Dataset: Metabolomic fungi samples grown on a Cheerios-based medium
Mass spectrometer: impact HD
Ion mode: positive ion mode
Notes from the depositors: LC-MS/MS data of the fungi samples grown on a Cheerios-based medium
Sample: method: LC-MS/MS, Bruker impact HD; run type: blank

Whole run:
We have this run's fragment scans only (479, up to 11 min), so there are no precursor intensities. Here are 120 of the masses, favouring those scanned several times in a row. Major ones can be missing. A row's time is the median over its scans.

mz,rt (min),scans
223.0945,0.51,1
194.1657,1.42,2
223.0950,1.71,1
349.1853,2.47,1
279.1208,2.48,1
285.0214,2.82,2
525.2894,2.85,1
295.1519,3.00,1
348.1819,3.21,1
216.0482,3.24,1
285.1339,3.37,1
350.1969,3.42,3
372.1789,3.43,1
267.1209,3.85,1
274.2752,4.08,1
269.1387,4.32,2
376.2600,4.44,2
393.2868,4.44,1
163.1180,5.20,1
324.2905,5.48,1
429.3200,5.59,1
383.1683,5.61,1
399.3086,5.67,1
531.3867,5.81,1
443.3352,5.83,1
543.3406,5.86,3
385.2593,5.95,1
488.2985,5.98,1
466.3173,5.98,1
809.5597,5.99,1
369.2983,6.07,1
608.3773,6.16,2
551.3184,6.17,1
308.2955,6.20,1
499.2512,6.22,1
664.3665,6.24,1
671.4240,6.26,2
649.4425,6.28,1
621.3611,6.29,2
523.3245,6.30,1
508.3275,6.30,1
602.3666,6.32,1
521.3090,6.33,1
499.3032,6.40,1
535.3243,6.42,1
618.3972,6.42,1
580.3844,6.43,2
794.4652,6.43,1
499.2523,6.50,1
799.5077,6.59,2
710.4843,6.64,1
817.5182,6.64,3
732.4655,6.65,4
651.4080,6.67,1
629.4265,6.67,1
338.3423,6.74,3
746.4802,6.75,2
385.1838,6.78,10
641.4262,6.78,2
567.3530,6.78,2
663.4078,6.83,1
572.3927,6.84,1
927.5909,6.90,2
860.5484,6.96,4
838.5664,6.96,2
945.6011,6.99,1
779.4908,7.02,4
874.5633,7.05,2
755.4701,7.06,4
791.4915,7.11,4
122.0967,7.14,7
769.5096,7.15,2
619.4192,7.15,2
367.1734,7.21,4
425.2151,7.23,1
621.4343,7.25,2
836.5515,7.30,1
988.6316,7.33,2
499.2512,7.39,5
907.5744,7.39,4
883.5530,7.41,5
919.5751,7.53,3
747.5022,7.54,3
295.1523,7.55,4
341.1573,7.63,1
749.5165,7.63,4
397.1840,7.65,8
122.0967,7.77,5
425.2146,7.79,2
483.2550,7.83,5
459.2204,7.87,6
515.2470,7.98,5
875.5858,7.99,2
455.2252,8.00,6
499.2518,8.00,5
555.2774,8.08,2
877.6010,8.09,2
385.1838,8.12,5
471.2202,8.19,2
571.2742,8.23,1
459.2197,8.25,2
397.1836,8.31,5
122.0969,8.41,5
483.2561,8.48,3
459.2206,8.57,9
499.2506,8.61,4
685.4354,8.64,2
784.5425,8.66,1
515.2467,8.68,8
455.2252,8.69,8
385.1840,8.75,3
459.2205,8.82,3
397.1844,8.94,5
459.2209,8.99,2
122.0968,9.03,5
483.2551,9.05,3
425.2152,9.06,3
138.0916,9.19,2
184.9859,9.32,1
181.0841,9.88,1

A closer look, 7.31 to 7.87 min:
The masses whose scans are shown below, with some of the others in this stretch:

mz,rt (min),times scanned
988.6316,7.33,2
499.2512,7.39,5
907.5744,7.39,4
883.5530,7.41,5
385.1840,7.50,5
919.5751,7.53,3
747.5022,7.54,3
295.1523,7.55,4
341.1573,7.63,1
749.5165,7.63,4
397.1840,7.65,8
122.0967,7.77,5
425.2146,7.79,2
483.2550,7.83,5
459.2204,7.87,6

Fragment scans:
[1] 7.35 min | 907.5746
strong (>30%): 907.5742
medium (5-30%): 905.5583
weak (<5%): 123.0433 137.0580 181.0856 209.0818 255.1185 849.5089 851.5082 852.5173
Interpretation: Ion formula probably C48H84NaO14+. A better scan would help confirm this.

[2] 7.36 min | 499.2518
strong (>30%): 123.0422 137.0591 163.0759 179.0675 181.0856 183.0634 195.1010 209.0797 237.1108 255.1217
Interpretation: Candidate ion formulas, none certain: C23H40NaO10+ 0.15.

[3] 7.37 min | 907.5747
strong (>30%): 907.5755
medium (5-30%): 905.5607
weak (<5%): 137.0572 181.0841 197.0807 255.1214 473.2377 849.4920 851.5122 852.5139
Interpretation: Ion formula probably C48H84NaO14+. A better scan would help confirm this.

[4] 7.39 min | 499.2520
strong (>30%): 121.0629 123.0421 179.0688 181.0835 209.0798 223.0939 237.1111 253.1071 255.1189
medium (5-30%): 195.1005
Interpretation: Candidate ion formulas, none certain: C23H40NaO10+ 0.14.

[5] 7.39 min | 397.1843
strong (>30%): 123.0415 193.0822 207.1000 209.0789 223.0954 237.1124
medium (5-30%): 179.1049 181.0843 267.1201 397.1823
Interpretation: C18H30NaO8+; most likely C18H30O8 as [M+Na]+. No structure assigned. A better scan would help confirm this. (p = 0.84).
Assigned peaks:
  397.1823 C18H30NaO8+ precursor
  193.0822 C9H14NaO3+

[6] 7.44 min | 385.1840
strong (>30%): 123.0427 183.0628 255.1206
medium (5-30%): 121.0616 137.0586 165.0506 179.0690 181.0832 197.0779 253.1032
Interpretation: Ion formula probably C17H30NaO8+. (p = 0.60).
Assigned peaks:
  253.1032 C11H18NaO5+
  183.0628 C7H12NaO4+
  181.0832 C8H14NaO3+
  179.0690 C10H11O3+
  165.0506 C7H10NaO3+
  121.0616 C6H10NaO+

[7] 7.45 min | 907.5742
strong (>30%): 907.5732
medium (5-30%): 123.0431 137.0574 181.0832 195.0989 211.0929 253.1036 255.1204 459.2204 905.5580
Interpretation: Ion formula probably C48H84NaO14+. A better scan would help confirm this. (p = 0.70).
Chance of each structure for C48H84O14 [M+Na]+:
  Alborixin, CCC1OC(C2(C)CC(C)C(O)(C3(C)CCC(C(O)C4(O)OC(CC5(O)OC(C(C)C(O)CC6OC(C(C)C(=O)O)C(C)CC6C)CCC5C)C(C)CC4C)O3)O2)CCC1(C)O 0.27
  CCC1OC(C2(C)CC(C)C(O)(C3(C)CCC(C(OC)C4(O)OC(CC5(O)OC(C(C)C(O)CC6CCC(C)C(C(C)C(=O)O)O6)CCC5C)C(C)CC4C)O3)O2)CCC1(C)O 0.12
  none of these 0.61
Assigned peaks:
  907.5732 C48H84NaO14+ precursor
  253.1036 C11H18NaO5+
  211.0929 C9H16NaO4+
  181.0832 C8H14NaO3+

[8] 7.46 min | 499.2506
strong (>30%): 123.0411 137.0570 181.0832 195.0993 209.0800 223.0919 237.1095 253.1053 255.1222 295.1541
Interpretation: Candidate ion formulas, none certain: C23H40NaO10+ 0.13.

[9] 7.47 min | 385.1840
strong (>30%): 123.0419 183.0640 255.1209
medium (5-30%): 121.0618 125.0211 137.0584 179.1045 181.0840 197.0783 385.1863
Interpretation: Ion formula probably C17H30NaO8+. (p = 0.60).
Assigned peaks:
  385.1863 C17H30NaO8+ precursor
  183.0640 C9H11O4+
  179.1045 C9H16NaO2+
  125.0211 C4H6NaO3+
  121.0618 C6H10NaO+

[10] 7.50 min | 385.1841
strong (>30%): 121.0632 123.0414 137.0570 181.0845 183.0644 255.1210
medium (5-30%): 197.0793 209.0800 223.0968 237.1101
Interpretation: Ion formula probably C17H30NaO8+. (p = 0.60).
Assigned peaks:
  183.0644 C9H11O4+

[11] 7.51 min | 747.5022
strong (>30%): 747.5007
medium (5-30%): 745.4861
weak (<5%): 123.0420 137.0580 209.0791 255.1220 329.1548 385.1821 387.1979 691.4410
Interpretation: Losses from the precursor: C4H8 to 691.4410. Candidate ion formulas, none certain: C41H72NaO10+ 0.14.

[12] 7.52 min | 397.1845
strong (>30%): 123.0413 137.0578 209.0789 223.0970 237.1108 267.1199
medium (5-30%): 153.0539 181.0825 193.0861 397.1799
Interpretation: Ion formula probably C20H29O8+. A better scan would help confirm this. (p = 0.74).
Chance of each structure for C20H28O8 [M+H]+:
  COC(=O)C=CC(=O)OC1OC2OC3(C)CCC4C(C)CCC(C1C)C24OO3 0.25
  none of these 0.75
Assigned peaks:
  267.1199 C14H19O5+
  223.0970 C12H15O4+
  193.0861 C11H13O3+
  153.0539 C8H9O3+

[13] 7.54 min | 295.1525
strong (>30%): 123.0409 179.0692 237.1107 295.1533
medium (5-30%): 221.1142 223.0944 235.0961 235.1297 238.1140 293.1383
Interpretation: Ion formula probably C14H24NaO5+. A better scan would help confirm this.

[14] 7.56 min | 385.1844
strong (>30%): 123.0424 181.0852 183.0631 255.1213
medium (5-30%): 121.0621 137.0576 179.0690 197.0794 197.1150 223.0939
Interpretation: Ion formula probably C17H30NaO8+. (p = 0.60).
Assigned peaks:
  223.0939 C10H16NaO4+
  197.1150 C9H18NaO3+
  183.0631 C7H12NaO4+
  181.0852 C10H13O3+
  179.0690 C10H11O3+
  121.0621 C6H10NaO+

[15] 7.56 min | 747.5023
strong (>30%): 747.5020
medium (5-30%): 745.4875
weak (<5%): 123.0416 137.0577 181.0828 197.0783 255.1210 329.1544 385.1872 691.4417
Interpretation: Losses from the precursor: C4H8 to 691.4417. Candidate ion formulas, none certain: C41H72NaO10+ 0.11.

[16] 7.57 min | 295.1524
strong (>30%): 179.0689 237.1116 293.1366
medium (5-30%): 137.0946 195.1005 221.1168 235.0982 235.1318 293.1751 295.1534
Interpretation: Ion formula probably C14H24NaO5+. A better scan would help confirm this.

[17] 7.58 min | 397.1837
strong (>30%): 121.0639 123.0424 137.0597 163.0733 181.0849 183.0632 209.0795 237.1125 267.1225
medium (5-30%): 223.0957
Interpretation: C18H30NaO8+; most likely C18H30O8 as [M+Na]+. No structure assigned. A better scan would help confirm this. (p = 0.84).
Assigned peaks:
  267.1225 C14H19O5+
  223.0957 C12H15O4+
  183.0632 C7H12NaO4+
  181.0849 C10H13O3+
  163.0733 C8H12NaO2+
  121.0639 C8H9O+

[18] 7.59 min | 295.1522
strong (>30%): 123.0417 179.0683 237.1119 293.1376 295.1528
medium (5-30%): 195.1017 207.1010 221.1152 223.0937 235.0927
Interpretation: Ion formula probably C14H24NaO5+. (p = 0.80).
Chance of each structure for C14H24O5 [M+Na]+:
  1,2-bis[(4S)-2,2-dimethyl-1,3-dioxolan-4-yl]but-3-en-2-ol, C=CC(O)(CC1COC(C)(C)O1)C1COC(C)(C)O1 0.16
  none of these 0.84
Assigned peaks:
  295.1528 C14H24NaO5+ precursor
  235.0927 C11H16NaO4+ (C3H8O lost)
  223.0937 C10H16NaO4+ (C4H8O lost)
  207.1010 C12H15O3+
  179.0683 C8H12NaO3+

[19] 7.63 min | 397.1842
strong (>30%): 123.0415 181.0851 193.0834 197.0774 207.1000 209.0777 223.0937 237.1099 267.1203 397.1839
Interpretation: Ion formula probably C20H29O8+. Some main peaks are unassigned, so the spectrum may be mixed.

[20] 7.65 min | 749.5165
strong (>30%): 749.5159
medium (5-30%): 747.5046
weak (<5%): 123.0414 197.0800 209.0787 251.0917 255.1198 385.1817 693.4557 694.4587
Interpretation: Losses from the precursor: C4H8 to 693.4557. Candidate ion formulas, none certain: C41H74NaO10+ 0.15.

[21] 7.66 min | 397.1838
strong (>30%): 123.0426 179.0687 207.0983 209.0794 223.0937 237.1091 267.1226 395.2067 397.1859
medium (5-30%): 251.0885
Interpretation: Ion formula probably C18H30NaO8+. A better scan would help confirm this. (p = 0.73).
Assigned peaks:
  397.1859 C18H30NaO8+ precursor
  267.1226 C14H19O5+
  251.0885 C11H16NaO5+
  223.0937 C10H16NaO4+
  207.0983 C10H16NaO3+

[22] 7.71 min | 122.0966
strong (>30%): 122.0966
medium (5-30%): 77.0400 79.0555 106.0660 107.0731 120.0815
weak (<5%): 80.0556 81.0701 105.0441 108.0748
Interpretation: C8H12N+; most likely C8H11N as [M+H]+. No structure assigned. (p = 1.00). Likely class: Pyridines and derivatives.
Chance of each structure for C8H11N [M+H]+:
  2,4,6-Trimethylpyridine, Cc1cc(C)nc(C)c1 0.38
  2,3,6-trimethylpyridine, Cc1ccc(C)c(C)n1 0.04
  none of these 0.58
Assigned peaks:
  122.0966 C8H12N+ precursor
  106.0660 C7H8N+ (CH4 lost)
  81.0701 C6H9+ (C2H3N lost)

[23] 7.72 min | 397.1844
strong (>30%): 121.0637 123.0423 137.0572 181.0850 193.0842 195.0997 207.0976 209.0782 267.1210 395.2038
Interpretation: Ion formula probably C20H29O8+. Some main peaks are unassigned, so the spectrum may be mixed.

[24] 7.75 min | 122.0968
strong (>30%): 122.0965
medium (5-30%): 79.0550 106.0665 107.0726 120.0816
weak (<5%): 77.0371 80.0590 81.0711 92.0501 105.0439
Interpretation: C8H12N+; most likely C8H11N as [M+H]+. No structure assigned.

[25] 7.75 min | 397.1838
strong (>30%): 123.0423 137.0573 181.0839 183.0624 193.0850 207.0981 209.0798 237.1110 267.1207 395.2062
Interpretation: C18H30NaO8+; most likely C18H30O8 as [M+Na]+. No structure assigned. A better scan would help confirm this. (p = 0.77).
Assigned peaks:
  207.0981 C10H16NaO3+
  193.0850 C11H13O3+
  183.0624 C7H12NaO4+
  181.0839 C8H14NaO3+

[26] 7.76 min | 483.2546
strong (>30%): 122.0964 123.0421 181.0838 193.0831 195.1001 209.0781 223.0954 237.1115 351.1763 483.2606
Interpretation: Ion formula probably C23H40NaO9+. A better scan would help confirm this. (p = 0.68).
Assigned peaks:
  483.2606 C23H40NaO9+ precursor
  351.1763 C17H28NaO6+
  193.0831 C9H14NaO3+
  181.0838 C8H14NaO3+

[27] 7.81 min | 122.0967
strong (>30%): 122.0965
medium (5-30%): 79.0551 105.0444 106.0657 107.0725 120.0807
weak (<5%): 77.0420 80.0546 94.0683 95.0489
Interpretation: The ion is C8H12N+. (p = 0.92).
Assigned peaks:
  122.0965 C8H12N+ precursor
  106.0657 C7H8N+ (CH4 lost)
  79.0551 C6H7+ (C2H5N lost)

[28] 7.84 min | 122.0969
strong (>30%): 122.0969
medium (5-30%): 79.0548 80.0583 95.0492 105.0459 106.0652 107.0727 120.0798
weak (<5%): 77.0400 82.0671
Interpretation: C8H12N+; most likely C8H11N as [M+H]+. No structure assigned. (p = 1.00). Likely class: Pyridines and derivatives.
Chance of each structure for C8H11N [M+H]+:
  2,4,6-Trimethylpyridine, Cc1cc(C)nc(C)c1 0.38
  2,3,6-trimethylpyridine, Cc1ccc(C)c(C)n1 0.04
  none of these 0.58
Assigned peaks:
  122.0969 C8H12N+ precursor
  106.0652 C7H8N+ (CH4 lost)
  79.0548 C6H7+ (C2H5N lost)

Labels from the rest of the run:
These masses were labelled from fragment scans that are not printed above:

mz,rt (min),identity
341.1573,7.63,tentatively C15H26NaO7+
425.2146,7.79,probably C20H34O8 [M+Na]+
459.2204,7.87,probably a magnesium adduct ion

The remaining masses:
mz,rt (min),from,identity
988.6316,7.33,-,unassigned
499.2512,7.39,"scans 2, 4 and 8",unassigned
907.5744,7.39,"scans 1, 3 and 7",tentatively C48H84NaO14+
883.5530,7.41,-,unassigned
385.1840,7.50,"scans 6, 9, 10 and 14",tentatively C17H30NaO8+
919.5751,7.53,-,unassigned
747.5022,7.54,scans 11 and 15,unassigned
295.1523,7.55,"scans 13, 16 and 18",tentatively C14H24NaO5+
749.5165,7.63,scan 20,unassigned
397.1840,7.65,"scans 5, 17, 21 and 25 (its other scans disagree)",probably C18H30O8 [M+Na]+
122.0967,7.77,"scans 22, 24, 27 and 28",probably C8H11N [M+H]+
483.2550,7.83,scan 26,tentatively C23H40NaO9+